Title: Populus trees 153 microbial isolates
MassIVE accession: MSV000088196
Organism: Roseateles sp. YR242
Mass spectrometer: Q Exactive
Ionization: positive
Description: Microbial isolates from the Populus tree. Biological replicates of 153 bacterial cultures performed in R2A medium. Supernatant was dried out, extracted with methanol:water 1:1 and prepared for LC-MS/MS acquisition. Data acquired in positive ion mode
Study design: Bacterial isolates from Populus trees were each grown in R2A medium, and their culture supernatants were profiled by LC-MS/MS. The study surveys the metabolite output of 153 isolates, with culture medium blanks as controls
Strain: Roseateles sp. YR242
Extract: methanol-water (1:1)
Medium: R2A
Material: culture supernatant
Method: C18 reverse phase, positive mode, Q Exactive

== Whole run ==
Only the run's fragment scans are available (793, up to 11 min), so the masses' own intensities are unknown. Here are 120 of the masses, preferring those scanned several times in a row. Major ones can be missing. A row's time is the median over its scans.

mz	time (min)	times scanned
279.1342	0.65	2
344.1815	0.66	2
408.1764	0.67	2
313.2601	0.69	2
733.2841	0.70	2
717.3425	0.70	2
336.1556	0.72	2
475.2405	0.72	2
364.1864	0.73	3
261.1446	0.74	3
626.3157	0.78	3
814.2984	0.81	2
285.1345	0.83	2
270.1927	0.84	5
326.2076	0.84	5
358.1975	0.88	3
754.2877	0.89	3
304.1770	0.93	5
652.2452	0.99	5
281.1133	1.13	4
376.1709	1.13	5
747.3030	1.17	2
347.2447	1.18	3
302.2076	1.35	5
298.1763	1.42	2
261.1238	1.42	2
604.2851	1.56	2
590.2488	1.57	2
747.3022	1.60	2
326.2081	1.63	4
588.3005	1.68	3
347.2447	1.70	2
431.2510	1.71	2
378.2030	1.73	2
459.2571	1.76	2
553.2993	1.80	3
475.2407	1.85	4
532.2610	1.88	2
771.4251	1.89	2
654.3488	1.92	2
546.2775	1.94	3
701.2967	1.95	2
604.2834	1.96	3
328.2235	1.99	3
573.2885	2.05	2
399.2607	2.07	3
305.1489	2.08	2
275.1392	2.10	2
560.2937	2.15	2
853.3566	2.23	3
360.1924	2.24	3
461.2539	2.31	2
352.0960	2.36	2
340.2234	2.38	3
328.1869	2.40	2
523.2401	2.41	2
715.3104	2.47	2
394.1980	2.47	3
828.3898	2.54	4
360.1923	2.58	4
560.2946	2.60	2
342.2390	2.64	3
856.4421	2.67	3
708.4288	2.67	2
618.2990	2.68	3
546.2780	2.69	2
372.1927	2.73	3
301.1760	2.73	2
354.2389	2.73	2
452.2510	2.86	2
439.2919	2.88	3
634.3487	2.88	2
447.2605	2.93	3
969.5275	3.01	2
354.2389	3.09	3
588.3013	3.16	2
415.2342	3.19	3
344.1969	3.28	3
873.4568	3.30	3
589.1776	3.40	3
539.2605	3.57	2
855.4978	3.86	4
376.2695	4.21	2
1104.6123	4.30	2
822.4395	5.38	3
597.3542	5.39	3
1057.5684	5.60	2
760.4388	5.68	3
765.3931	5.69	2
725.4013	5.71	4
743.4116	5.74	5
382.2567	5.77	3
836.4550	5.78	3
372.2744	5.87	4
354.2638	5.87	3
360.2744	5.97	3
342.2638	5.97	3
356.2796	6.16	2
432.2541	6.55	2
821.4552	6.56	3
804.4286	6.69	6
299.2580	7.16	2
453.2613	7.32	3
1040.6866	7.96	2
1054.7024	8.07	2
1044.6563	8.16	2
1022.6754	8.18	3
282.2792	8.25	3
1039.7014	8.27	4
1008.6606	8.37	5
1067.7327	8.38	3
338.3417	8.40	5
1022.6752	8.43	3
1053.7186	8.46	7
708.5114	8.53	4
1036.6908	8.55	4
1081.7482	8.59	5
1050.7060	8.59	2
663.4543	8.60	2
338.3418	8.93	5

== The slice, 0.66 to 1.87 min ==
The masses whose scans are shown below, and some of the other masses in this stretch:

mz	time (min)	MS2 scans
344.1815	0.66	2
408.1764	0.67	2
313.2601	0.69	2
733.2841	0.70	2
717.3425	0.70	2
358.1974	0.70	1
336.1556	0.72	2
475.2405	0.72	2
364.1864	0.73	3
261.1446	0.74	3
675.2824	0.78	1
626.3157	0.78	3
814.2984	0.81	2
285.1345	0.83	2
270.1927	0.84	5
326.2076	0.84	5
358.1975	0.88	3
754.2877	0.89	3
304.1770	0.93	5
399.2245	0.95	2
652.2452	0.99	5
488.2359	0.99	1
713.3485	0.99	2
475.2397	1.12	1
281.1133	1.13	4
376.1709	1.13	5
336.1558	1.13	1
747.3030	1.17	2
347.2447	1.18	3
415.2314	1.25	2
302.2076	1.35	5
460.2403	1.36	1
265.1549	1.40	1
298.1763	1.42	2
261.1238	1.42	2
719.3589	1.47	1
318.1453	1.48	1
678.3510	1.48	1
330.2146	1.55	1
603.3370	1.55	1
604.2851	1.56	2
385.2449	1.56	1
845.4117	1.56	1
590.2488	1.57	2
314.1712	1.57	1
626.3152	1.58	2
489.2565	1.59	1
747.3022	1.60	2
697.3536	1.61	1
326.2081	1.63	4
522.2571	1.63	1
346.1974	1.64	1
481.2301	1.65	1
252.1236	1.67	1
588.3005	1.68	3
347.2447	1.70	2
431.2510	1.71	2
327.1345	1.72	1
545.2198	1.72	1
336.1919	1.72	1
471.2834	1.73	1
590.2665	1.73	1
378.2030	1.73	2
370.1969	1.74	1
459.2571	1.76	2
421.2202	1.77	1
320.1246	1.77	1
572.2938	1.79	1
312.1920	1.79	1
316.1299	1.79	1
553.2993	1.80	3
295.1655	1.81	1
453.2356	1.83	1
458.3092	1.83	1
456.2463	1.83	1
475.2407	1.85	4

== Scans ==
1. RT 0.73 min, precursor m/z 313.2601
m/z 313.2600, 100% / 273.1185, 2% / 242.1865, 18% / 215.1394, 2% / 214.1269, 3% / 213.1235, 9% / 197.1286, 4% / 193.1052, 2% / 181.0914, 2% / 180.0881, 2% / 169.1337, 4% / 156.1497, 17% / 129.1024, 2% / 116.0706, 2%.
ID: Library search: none. No confident formula. Low-mass fragments fit 169.1337 C9H17N2O+, 156.1497 C8H18N3+, 116.0706 C5H10NO2+.

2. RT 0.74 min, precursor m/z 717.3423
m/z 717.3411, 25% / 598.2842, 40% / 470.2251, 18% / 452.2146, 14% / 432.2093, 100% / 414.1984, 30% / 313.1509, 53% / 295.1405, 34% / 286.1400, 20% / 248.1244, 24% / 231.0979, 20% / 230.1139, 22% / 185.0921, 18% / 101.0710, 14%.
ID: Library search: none. Tentative formulas, best first: C40H50ClN4O6+, score 0.11. Low-mass fragments fit 101.0710 C4H9N2O+.

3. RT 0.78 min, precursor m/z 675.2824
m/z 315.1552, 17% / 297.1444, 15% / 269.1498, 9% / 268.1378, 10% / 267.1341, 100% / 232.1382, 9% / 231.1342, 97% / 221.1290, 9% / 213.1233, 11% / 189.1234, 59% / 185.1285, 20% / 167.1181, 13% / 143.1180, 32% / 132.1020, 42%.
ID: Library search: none. No confident formula. Low-mass fragments fit 167.1181 C9H15N2O+, 143.1180 C7H15N2O+, 132.1020 C6H14NO2+.

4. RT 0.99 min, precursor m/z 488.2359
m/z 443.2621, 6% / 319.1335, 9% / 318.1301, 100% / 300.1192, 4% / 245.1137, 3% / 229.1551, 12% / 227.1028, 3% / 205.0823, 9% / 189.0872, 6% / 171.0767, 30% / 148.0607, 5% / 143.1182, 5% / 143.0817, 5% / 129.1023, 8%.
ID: Likely formula C20H33N5O9 ([M+H]+, ion C20H34N5O9+). Confidence 0.96.
Peak formulas, by exact mass: 318.1301 C12H20N3O7+ (loss of C8H14N2O2); 229.1551 C11H21N2O3+; 205.0823 C7H13N2O5+; 189.0872 C7H13N2O4+; 171.0767 C7H11N2O3+; 148.0607 C5H10NO4+; 143.1182 C7H15N2O+; 143.0817 C6H11N2O2+

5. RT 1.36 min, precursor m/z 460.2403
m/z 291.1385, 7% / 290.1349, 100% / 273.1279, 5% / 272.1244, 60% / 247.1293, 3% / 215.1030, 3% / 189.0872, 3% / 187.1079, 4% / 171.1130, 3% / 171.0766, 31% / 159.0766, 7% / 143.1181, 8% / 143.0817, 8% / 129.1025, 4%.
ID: Likely formula C19H33N5O8 ([M+H]+, ion C19H34N5O8+). Confidence 0.94. Likely class: Carboxylic acids and derivatives.
Peak formulas, by exact mass: 290.1349 C11H20N3O6+ (loss of C8H14N2O2); 272.1244 C11H18N3O5+ (loss of C8H16N2O3); 171.0766 C7H11N2O3+; 159.0766 C6H11N2O3+; 143.1181 C7H15N2O+; 143.0817 C6H11N2O2+

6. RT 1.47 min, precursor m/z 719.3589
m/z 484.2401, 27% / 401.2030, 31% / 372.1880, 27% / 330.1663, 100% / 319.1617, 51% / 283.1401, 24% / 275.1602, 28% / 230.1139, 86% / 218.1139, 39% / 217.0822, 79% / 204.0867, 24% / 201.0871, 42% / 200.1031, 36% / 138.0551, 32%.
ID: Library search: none. No confident formula. Low-mass fragments fit 138.0551 C7H8NO2+.

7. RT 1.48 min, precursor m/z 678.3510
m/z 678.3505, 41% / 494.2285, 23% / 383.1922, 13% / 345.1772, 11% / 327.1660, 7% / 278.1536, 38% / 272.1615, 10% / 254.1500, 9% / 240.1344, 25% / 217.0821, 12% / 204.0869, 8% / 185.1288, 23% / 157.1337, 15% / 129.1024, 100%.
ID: Ion formula probably C32H56NO12S+. The call may need more than this one scan.

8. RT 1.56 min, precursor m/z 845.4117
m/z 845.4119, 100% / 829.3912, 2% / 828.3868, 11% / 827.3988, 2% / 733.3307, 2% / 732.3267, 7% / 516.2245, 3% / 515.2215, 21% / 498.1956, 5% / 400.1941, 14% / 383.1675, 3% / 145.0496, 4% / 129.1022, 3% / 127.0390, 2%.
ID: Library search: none. No confident formula. Losses from the precursor: NH3 to 828.3868. Low-mass fragments fit 145.0496 C6H9O4+, 127.0390 C6H7O3+.

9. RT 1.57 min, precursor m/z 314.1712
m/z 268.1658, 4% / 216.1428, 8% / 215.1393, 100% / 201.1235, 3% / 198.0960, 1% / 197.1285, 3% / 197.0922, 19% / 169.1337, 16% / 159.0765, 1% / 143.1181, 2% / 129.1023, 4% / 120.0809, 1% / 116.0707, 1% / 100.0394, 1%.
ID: Likely formula C14H23N3O5 ([M+H]+, ion C14H24N3O5+). Confidence 0.93.
Peak formulas, by exact mass: 215.1393 C10H19N2O3+ (loss of C4H5NO2); 197.0922 C9H13N2O3+ (loss of C5H11NO2); 169.1337 C9H17N2O+ (loss of C5H7NO4)
Structure candidates for C14H23N3O5 [M+H]+, most likely first: 0.15 CC(=O)NCC(=O)N1CCCC1C(=O)NC(C(=O)O)C(C)C (in silico); 0.85 not listed

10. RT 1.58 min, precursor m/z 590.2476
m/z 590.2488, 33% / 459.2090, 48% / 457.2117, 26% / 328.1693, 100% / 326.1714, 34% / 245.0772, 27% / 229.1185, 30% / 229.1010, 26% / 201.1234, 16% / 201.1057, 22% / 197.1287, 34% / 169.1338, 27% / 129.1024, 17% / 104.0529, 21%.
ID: Likely formula C24H39N5O10S ([M+H]+, ion C24H40N5O10S+). Confidence 1.00. Likely class: Polypeptides.
Peak formulas, by exact mass: 590.2488 precursor; 459.2090 C19H31N4O9+ (loss of C5H9NOS); 326.1714 C15H24N3O5+; 245.0772 C9H13N2O6+; 229.1185 C10H17N2O4+; 201.1234 C9H17N2O3+; 201.1057 C9H17N2OS+; 197.1287 C10H17N2O2+; 169.1338 C9H17N2O+; 104.0529 C4H10NS+
Structure candidates for C24H39N5O10S [M+H]+, most likely first: 0.16 CSCCC(N)C(=O)N1CCCC1C(=O)NC(C(=O)NC(CCC(=O)O)C(=O)NC(CC(=O)O)C(=O)O)C(C)C (in silico); 0.84 not listed

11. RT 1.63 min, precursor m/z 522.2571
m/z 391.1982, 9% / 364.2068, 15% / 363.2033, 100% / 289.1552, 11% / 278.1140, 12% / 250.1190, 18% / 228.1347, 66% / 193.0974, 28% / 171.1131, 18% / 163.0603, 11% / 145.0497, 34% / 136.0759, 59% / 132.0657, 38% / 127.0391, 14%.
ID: Likely formula C24H35N5O8 ([M+H]+, ion C24H36N5O8+). Confidence 0.97.
Peak formulas, by exact mass: 391.1982 C19H27N4O5+ (loss of C5H9NO3); 363.2033 C18H27N4O4+ (loss of C6H9NO4); 289.1552 C16H21N2O3+; 278.1140 C13H16N3O4+; 250.1190 C12H16N3O3+; 228.1347 C10H18N3O3+; 193.0974 C10H13N2O2+; 171.1131 C8H15N2O2+; 163.0603 C6H11O5+; 145.0497 C6H9O4+; 136.0759 C8H10NO+; 132.0657 C5H10NO3+; 127.0391 C6H7O3+

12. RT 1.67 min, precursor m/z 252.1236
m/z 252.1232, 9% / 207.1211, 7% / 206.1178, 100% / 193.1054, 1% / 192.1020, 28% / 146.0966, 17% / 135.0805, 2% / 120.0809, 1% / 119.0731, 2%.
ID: Likely formula C13H17NO4 ([M+H]+, ion C13H18NO4+). Confidence 0.99. Likely class: Carboxylic acids and derivatives.
Peak formulas, by exact mass: 252.1232 precursor; 206.1178 C12H16NO2+ (loss of CH2O2); 192.1020 C11H14NO2+ (loss of C2H4O2); 146.0966 C10H12N+ (loss of C3H6O4)
Structure candidates for C13H17NO4 [M+H]+, most likely first: 0.10 COC(=O)C(C)NC(Cc1ccccc1)C(=O)O (in silico); 0.08 1-methyl hydrogen 3-phenyl-2(s),2'(s)-iminodipropionate, COC(=O)C(Cc1ccccc1)NC(C)C(=O)O; 0.04 CC(CC(=O)O)NC(Cc1ccccc1)C(=O)O (in silico); 0.78 not listed

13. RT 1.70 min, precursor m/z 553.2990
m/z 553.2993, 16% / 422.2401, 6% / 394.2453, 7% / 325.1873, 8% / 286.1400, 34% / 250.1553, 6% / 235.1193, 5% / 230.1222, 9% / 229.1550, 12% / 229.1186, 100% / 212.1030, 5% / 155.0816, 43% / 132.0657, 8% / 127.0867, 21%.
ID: Likely formula C25H40N6O8 ([M+H]+, ion C25H41N6O8+). Confidence 0.90.
Peak formulas, by exact mass: 553.2993 precursor; 422.2401 C20H32N5O5+ (loss of C5H9NO3); 325.1873 C15H25N4O4+; 286.1400 C12H20N3O5+; 250.1553 C13H20N3O2+; 235.1193 C11H15N4O2+; 229.1550 C11H21N2O3+; 229.1186 C10H17N2O4+; 212.1030 C9H14N3O3+; 155.0816 C7H11N2O2+; 132.0657 C5H10NO3+; 127.0867 C6H11N2O+

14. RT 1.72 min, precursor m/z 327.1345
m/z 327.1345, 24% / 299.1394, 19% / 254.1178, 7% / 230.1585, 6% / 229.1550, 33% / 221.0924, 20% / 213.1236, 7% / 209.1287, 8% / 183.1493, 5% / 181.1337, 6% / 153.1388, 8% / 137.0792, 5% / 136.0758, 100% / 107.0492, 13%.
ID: Tentatively O=C1NC(Cc2ccc(O)cc2)C(=O)NC1Cc1ccc(O)cc1 or a related isomer (C18H18N2O4, [M+H]+). Confidence 0.67.
Peak formulas, by exact mass: 327.1345 precursor; 299.1394 C17H19N2O3+ (loss of CO); 254.1178 C16H16NO2+ (loss of C2H3NO2); 221.0924 C11H13N2O3+ (loss of C7H6O); 136.0758 C8H10NO+ (loss of C10H9NO3); 107.0492 C7H7O+

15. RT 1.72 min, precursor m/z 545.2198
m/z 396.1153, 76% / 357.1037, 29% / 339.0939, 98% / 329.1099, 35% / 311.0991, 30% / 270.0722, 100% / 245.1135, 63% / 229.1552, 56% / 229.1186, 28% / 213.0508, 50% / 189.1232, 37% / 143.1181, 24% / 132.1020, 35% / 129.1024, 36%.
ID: Likely formula C21H32N6O11 ([M+H]+, ion C21H33N6O11+). Confidence 0.80.
Peak formulas, by exact mass: 396.1153 C15H18N5O8+ (loss of C6H15NO3); 357.1037 C13H17N4O8+ (loss of C8H16N2O3); 339.0939 C13H15N4O7+; 329.1099 C12H17N4O7+; 311.0991 C12H15N4O6+; 270.0722 C10H12N3O6+; 245.1135 C10H17N2O5+; 229.1552 C11H21N2O3+; 229.1186 C10H17N2O4+; 213.0508 C8H9N2O5+; 189.1232 C8H17N2O3+; 143.1181 C7H15N2O+; 132.1020 C6H14NO2+

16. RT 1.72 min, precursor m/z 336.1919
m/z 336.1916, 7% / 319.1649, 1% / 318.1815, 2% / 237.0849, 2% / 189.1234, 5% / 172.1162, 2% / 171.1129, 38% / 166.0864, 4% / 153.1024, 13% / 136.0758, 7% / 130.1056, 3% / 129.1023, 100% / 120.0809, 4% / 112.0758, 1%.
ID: Likely formula C17H25N3O4 ([M+H]+, ion C17H26N3O4+). Confidence 1.00. Likely class: Carboxylic acids and derivatives.
Peak formulas, by exact mass: 336.1916 precursor; 189.1234 C8H17N2O3+ (loss of C9H9NO); 171.1129 C8H15N2O2+ (loss of C9H11NO2); 153.1024 C8H13N2O+ (loss of C9H13NO3); 136.0758 C8H10NO+
Structure candidates for C17H25N3O4 [M+H]+, most likely first: 0.22 CC(=O)NC(CCCCN)C(=O)NC(Cc1ccccc1)C(=O)O (in silico); 0.78 not listed

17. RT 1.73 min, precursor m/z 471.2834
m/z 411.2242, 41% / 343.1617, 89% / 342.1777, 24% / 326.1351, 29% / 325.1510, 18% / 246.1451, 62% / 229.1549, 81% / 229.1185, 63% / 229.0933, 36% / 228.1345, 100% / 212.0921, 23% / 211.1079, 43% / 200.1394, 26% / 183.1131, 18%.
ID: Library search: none. No confident formula.

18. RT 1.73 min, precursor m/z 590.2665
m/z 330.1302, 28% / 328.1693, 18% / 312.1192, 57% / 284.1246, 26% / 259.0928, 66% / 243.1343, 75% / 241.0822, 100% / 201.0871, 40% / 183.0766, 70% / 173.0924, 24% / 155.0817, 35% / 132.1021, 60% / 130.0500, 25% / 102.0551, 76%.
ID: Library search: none. Tentative formulas, best first: C24H40N5O12+, score 0.12. Low-mass fragments fit 173.0924 C7H13N2O3+, 155.0817 C7H11N2O2+, 132.1021 C6H14NO2+, 130.0500 C5H8NO3+, 102.0551 C4H8NO2+.

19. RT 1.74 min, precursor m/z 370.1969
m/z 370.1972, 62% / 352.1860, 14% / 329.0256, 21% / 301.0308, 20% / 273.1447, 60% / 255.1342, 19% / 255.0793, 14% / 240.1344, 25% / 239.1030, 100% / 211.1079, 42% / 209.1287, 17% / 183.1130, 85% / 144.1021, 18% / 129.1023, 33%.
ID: Likely formula C17H27N3O6 ([M+H]+, ion C17H28N3O6+). Confidence 0.84.
Peak formulas, by exact mass: 370.1972 precursor; 352.1860 C17H26N3O5+ (loss of H2O); 273.1447 C12H21N2O5+ (loss of C5H7NO); 255.1342 C12H19N2O4+ (loss of C5H9NO2); 240.1344 C11H18N3O3+ (loss of C6H10O3); 239.1030 C11H15N2O4+ (loss of C6H13NO2); 211.1079 C10H15N2O3+ (loss of C7H13NO3); 209.1287 C11H17N2O2+ (loss of C6H11NO4); 183.1130 C9H15N2O2+ (loss of C8H13NO4); 144.1021 C7H14NO2+

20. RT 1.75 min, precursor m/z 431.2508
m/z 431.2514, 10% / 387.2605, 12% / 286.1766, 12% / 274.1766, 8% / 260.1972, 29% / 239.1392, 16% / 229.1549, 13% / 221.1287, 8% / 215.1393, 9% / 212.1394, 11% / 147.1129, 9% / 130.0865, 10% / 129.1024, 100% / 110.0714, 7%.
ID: Likely formula C19H34N4O7 ([M+H]+, ion C19H35N4O7+). Confidence 0.94.
Peak formulas, by exact mass: 431.2514 precursor; 387.2605 C18H35N4O5+ (loss of CO2); 286.1766 C13H24N3O4+ (loss of C6H11NO3); 274.1766 C12H24N3O4+ (loss of C7H11NO3); 260.1972 C12H26N3O3+ (loss of C7H9NO4); 239.1392 C12H19N2O3+ (loss of C7H16N2O4); 229.1549 C11H21N2O3+; 221.1287 C12H17N2O2+; 215.1393 C10H19N2O3+; 212.1394 C10H18N3O2+; 147.1129 C6H15N2O2+; 130.0865 C6H12NO2+; 110.0714 C5H8N3+

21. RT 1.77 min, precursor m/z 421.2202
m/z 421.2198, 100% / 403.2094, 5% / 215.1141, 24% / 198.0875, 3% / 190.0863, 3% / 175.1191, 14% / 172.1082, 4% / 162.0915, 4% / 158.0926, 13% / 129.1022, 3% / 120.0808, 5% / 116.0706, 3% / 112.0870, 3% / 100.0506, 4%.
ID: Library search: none. Tentative formulas, best first: C19H29N6O5+, score 0.51. Top candidate: [M+H]+ of C19H28N6O5. If C19H29N6O5+: fragment formulas: 403.2094 C19H27N6O4+, 215.1141 C8H15N4O3+, 198.0875 C8H12N3O3+, 190.0863 C11H12NO2+, 175.1191 C6H15N4O2+, 172.1082 C7H14N3O2+, 162.0915 C10H12NO+, 158.0926 C6H12N3O2+, 116.0706 C5H10NO2+, 112.0870 C5H10N3+, 100.0506 C3H6N3O+. Losses from the precursor: H2O to 403.2094.

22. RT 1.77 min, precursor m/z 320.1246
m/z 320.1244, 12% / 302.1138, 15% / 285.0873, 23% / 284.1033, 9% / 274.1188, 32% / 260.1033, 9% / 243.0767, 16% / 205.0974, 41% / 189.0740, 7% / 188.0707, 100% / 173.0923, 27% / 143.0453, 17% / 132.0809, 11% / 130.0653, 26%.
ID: Tentatively aspartyltryptophan, NC(CC(=O)O)C(=O)NC(Cc1c[nH]c2ccccc12)C(=O)O or a related isomer (C15H17N3O5, [M+H]+). Confidence 0.55. Likely class: Carboxylic acids and derivatives.
Peak formulas, by exact mass: 320.1244 precursor; 302.1138 C15H16N3O4+ (loss of H2O); 285.0873 C15H13N2O4+ (loss of H2O + NH3); 284.1033 C15H14N3O3+ (loss of 2 H2O); 274.1188 C14H16N3O3+ (loss of CH2O2); 260.1033 C13H14N3O3+ (loss of C2H4O2); 243.0767 C13H11N2O3+ (loss of C2H7NO2); 205.0974 C11H13N2O2+ (loss of C4H5NO3); 188.0707 C11H10NO2+ (loss of C4H8N2O3); 173.0923 C7H13N2O3+ (loss of C8H5NO2); 143.0453 C5H7N2O3+ (loss of C10H11NO2); 132.0809 C9H10N+ (loss of C6H8N2O5); 130.0653 C9H8N+ (loss of C6H10N2O5)

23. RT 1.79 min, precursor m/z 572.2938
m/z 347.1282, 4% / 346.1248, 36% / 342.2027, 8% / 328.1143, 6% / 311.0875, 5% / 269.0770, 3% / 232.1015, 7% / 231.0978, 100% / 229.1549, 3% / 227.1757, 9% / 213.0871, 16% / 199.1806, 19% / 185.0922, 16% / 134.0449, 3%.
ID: Likely formula C25H41N5O10 ([M+H]+, ion C25H42N5O10+). Confidence 0.97.
Peak formulas, by exact mass: 346.1248 C13H20N3O8+; 342.2027 C16H28N3O5+; 328.1143 C13H18N3O7+; 311.0875 C13H15N2O7+; 231.0978 C9H15N2O5+; 227.1757 C12H23N2O2+; 213.0871 C9H13N2O4+; 199.1806 C11H23N2O+; 185.0922 C8H13N2O3+

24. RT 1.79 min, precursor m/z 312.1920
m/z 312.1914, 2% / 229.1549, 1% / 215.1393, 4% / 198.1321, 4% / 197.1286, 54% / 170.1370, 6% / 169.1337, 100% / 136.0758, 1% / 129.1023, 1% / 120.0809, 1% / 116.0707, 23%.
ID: Tentatively Pro-Val-Pro, CC(C)C(NC(=O)C1CCCN1)C(=O)N1CCCC1C(=O)O or a related isomer (C15H25N3O4, [M+H]+). Confidence 0.52.
Peak formulas, by exact mass: 312.1914 precursor; 197.1286 C10H17N2O2+ (loss of C5H9NO2); 169.1337 C9H17N2O+ (loss of C6H9NO3); 116.0707 C5H10NO2+ (loss of C10H16N2O2)
Structure candidates for C15H25N3O4 [M+H]+, most likely first: 0.30 Pro-Val-Pro, CC(C)C(NC(=O)C1CCCN1)C(=O)N1CCCC1C(=O)O; 0.11 Val-pro-pro, CC(C)C(N)C(=O)N1CCCC1C(=O)N1CCCC1C(=O)O; 0.59 not listed

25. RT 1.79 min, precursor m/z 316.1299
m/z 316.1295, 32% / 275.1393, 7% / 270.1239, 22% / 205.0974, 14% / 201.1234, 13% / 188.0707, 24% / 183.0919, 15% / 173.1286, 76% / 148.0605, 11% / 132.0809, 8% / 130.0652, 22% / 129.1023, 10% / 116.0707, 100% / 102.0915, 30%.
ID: Likely formula C16H17N3O4 ([M+H]+, ion C16H18N3O4+). Confidence 0.77.
Peak formulas, by exact mass: 316.1295 precursor; 270.1239 C15H16N3O2+ (loss of CH2O2); 205.0974 C11H13N2O2+ (loss of C5H5NO2); 188.0707 C11H10NO2+ (loss of C5H8N2O2); 183.0919 C12H11N2+ (loss of C4H7NO4); 148.0605 C5H10NO4+ (loss of C11H8N2); 132.0809 C9H10N+ (loss of C7H8N2O4); 130.0652 C9H8N+ (loss of C7H10N2O4); 116.0707 C5H10NO2+; 102.0915 C5H12NO+

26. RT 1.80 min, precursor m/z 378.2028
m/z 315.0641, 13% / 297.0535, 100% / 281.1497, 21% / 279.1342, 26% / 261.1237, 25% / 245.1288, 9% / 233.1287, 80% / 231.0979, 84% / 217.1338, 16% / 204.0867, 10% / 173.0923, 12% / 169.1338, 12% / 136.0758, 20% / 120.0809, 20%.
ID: The ion is C19H28N3O5+. Confidence 1.00.
Peak formulas, by exact mass: 281.1497 C14H21N2O4+ (loss of C5H7NO); 279.1342 C14H19N2O4+ (loss of C5H9NO); 261.1237 C14H17N2O3+ (loss of C5H11NO2); 245.1288 C14H17N2O2+ (loss of C5H11NO3); 233.1287 C13H17N2O2+ (loss of C6H11NO3); 231.0979 C9H15N2O5+ (loss of C10H13N); 217.1338 C13H17N2O+ (loss of C6H11NO4); 204.0867 C8H14NO5+ (loss of C11H14N2); 173.0923 C7H13N2O3+; 169.1338 C9H17N2O+; 136.0758 C8H10NO+

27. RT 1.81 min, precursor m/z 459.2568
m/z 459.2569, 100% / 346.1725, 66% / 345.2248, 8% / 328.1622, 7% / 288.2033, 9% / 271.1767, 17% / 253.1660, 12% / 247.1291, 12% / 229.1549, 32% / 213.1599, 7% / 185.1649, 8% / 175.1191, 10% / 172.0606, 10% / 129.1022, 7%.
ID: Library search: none. No confident formula.

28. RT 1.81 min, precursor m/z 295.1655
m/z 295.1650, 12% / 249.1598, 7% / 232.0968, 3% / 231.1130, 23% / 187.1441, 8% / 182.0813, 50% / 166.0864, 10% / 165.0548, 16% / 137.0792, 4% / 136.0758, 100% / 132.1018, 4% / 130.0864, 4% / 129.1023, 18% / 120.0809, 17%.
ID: Likely formula C15H22N2O4 ([M+H]+, ion C15H23N2O4+). Confidence 0.94. Likely class: Carboxylic acids and derivatives.
Peak formulas, by exact mass: 295.1650 precursor; 249.1598 C14H21N2O2+ (loss of CH2O2); 231.1130 C13H15N2O2+; 187.1441 C9H19N2O2+ (loss of C6H4O2); 182.0813 C9H12NO3+ (loss of C6H11NO); 166.0864 C9H12NO2+ (loss of C6H11NO2); 165.0548 C9H9O3+ (loss of C6H14N2O); 136.0758 C8H10NO+ (loss of C7H13NO3)
Structure candidates for C15H22N2O4 [M+H]+, most likely first: 0.08 H-Leu-Tyr-OH, CC(C)CC(N)C(=O)NC(Cc1ccc(O)cc1)C(=O)O; 0.07 Ile-Tyr, CCC(C)C(N)C(=O)NC(Cc1ccc(O)cc1)C(=O)O; 0.05 2-(6-aminohexanoylamino)-3-(4-hydroxyphenyl)propanoic acid, NCCCCCC(=O)NC(Cc1ccc(O)cc1)C(=O)O; 0.80 not listed

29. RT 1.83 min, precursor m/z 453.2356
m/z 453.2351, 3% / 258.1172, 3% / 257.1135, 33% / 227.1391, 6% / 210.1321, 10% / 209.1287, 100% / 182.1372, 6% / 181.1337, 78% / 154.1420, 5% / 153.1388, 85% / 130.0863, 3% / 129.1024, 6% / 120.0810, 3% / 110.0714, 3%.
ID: Likely formula C21H32N4O7 ([M+H]+, ion C21H33N4O7+). Confidence 0.86.
Peak formulas, by exact mass: 453.2351 precursor; 257.1135 C11H17N2O5+ (loss of C10H16N2O2); 227.1391 C11H19N2O3+; 209.1287 C11H17N2O2+; 181.1337 C10H17N2O+; 153.1388 C9H17N2+

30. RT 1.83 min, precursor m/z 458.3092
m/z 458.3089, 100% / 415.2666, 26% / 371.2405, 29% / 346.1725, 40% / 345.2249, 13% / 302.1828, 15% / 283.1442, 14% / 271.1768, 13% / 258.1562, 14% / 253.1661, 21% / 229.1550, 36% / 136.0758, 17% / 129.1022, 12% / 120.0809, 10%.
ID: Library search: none. No confident formula. Low-mass fragments fit 136.0758 C8H10NO+. Often a marker: 136.0758 (tyrosine immonium); isomers are possible.

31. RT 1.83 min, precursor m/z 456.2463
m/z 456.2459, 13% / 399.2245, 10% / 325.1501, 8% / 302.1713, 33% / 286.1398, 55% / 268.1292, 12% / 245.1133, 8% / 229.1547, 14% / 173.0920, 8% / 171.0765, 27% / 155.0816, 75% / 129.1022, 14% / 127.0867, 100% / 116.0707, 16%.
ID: Likely formula C20H33N5O7 ([M+H]+, ion C20H34N5O7+). Confidence 0.94. Likely class: Polypeptides.
Peak formulas, by exact mass: 456.2459 precursor; 399.2245 C18H31N4O6+ (loss of C2H3NO); 325.1501 C14H21N4O5+ (loss of C6H13NO2); 302.1713 C13H24N3O5+ (loss of C7H10N2O2); 286.1398 C12H20N3O5+ (loss of C8H14N2O2); 268.1292 C12H18N3O4+ (loss of C8H16N2O3); 245.1133 C10H17N2O5+; 229.1547 C11H21N2O3+; 173.0920 C7H13N2O3+; 171.0765 C7H11N2O3+; 155.0816 C7H11N2O2+; 127.0867 C6H11N2O+; 116.0707 C5H10NO2+

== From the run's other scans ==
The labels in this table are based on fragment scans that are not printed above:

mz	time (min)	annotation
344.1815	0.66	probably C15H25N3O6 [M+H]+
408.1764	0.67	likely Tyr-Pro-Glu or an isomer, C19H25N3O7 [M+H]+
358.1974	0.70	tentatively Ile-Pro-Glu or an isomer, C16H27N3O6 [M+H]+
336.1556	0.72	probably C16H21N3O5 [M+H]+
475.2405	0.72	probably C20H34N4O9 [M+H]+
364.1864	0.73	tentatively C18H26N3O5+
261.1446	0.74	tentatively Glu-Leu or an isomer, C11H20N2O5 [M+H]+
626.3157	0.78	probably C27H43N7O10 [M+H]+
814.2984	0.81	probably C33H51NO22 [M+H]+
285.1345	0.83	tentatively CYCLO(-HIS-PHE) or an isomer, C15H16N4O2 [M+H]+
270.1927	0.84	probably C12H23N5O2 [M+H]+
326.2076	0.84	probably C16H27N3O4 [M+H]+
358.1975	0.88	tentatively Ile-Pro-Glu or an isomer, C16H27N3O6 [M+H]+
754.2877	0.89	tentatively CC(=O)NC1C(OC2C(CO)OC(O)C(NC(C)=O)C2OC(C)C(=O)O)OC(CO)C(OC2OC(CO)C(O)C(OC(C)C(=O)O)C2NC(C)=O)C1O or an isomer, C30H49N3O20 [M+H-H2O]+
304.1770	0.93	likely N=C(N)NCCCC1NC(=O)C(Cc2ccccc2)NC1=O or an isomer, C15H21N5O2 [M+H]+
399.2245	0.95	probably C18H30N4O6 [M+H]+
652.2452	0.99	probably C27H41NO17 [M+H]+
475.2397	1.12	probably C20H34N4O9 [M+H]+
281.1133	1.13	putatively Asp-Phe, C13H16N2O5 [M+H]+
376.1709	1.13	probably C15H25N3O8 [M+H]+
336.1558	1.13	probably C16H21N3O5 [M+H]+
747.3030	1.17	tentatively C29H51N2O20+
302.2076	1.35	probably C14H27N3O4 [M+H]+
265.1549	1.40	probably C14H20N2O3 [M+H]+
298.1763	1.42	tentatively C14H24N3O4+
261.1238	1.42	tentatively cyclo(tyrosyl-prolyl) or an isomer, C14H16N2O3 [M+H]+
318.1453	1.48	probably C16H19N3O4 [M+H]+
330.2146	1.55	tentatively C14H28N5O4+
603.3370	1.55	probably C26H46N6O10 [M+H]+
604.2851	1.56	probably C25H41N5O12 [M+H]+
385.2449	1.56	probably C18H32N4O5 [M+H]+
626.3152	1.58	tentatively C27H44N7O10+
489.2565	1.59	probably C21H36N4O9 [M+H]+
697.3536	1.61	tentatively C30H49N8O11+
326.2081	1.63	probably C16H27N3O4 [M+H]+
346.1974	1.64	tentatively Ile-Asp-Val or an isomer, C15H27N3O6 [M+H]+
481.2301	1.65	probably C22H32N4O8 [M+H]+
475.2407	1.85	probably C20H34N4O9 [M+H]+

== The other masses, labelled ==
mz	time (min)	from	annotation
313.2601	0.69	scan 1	unassigned
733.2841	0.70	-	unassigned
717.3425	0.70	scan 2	unassigned
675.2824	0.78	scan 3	unassigned
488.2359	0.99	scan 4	probably C20H33N5O9 [M+H]+
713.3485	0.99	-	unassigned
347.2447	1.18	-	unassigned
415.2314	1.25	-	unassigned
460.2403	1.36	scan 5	probably C19H33N5O8 [M+H]+
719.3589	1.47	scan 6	unassigned
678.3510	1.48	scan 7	tentatively C32H56NO12S+
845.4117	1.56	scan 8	unassigned
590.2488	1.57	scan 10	probably C24H39N5O10S [M+H]+
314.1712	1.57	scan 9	probably C14H23N3O5 [M+H]+
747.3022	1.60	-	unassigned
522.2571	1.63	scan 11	probably C24H35N5O8 [M+H]+
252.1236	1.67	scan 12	probably C13H17NO4 [M+H]+
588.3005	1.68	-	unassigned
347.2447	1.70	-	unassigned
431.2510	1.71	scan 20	probably C19H34N4O7 [M+H]+
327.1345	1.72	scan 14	tentatively O=C1NC(Cc2ccc(O)cc2)C(=O)NC1Cc1ccc(O)cc1 or an isomer, C18H18N2O4 [M+H]+
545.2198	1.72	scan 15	probably C21H32N6O11 [M+H]+
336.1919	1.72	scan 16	probably C17H25N3O4 [M+H]+
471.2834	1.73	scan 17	unassigned
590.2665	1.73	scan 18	unassigned
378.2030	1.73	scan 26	C19H28N3O5+
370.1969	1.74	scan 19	probably C17H27N3O6 [M+H]+
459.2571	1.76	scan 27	unassigned
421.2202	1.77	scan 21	unassigned
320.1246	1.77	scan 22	tentatively aspartyltryptophan or an isomer, C15H17N3O5 [M+H]+
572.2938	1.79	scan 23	probably C25H41N5O10 [M+H]+
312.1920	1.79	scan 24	tentatively Pro-Val-Pro or an isomer, C15H25N3O4 [M+H]+
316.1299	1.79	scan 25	probably C16H17N3O4 [M+H]+
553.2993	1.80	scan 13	probably C25H40N6O8 [M+H]+
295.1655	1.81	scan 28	probably C15H22N2O4 [M+H]+
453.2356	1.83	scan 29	probably C21H32N4O7 [M+H]+
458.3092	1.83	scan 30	unassigned
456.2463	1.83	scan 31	probably C20H33N5O7 [M+H]+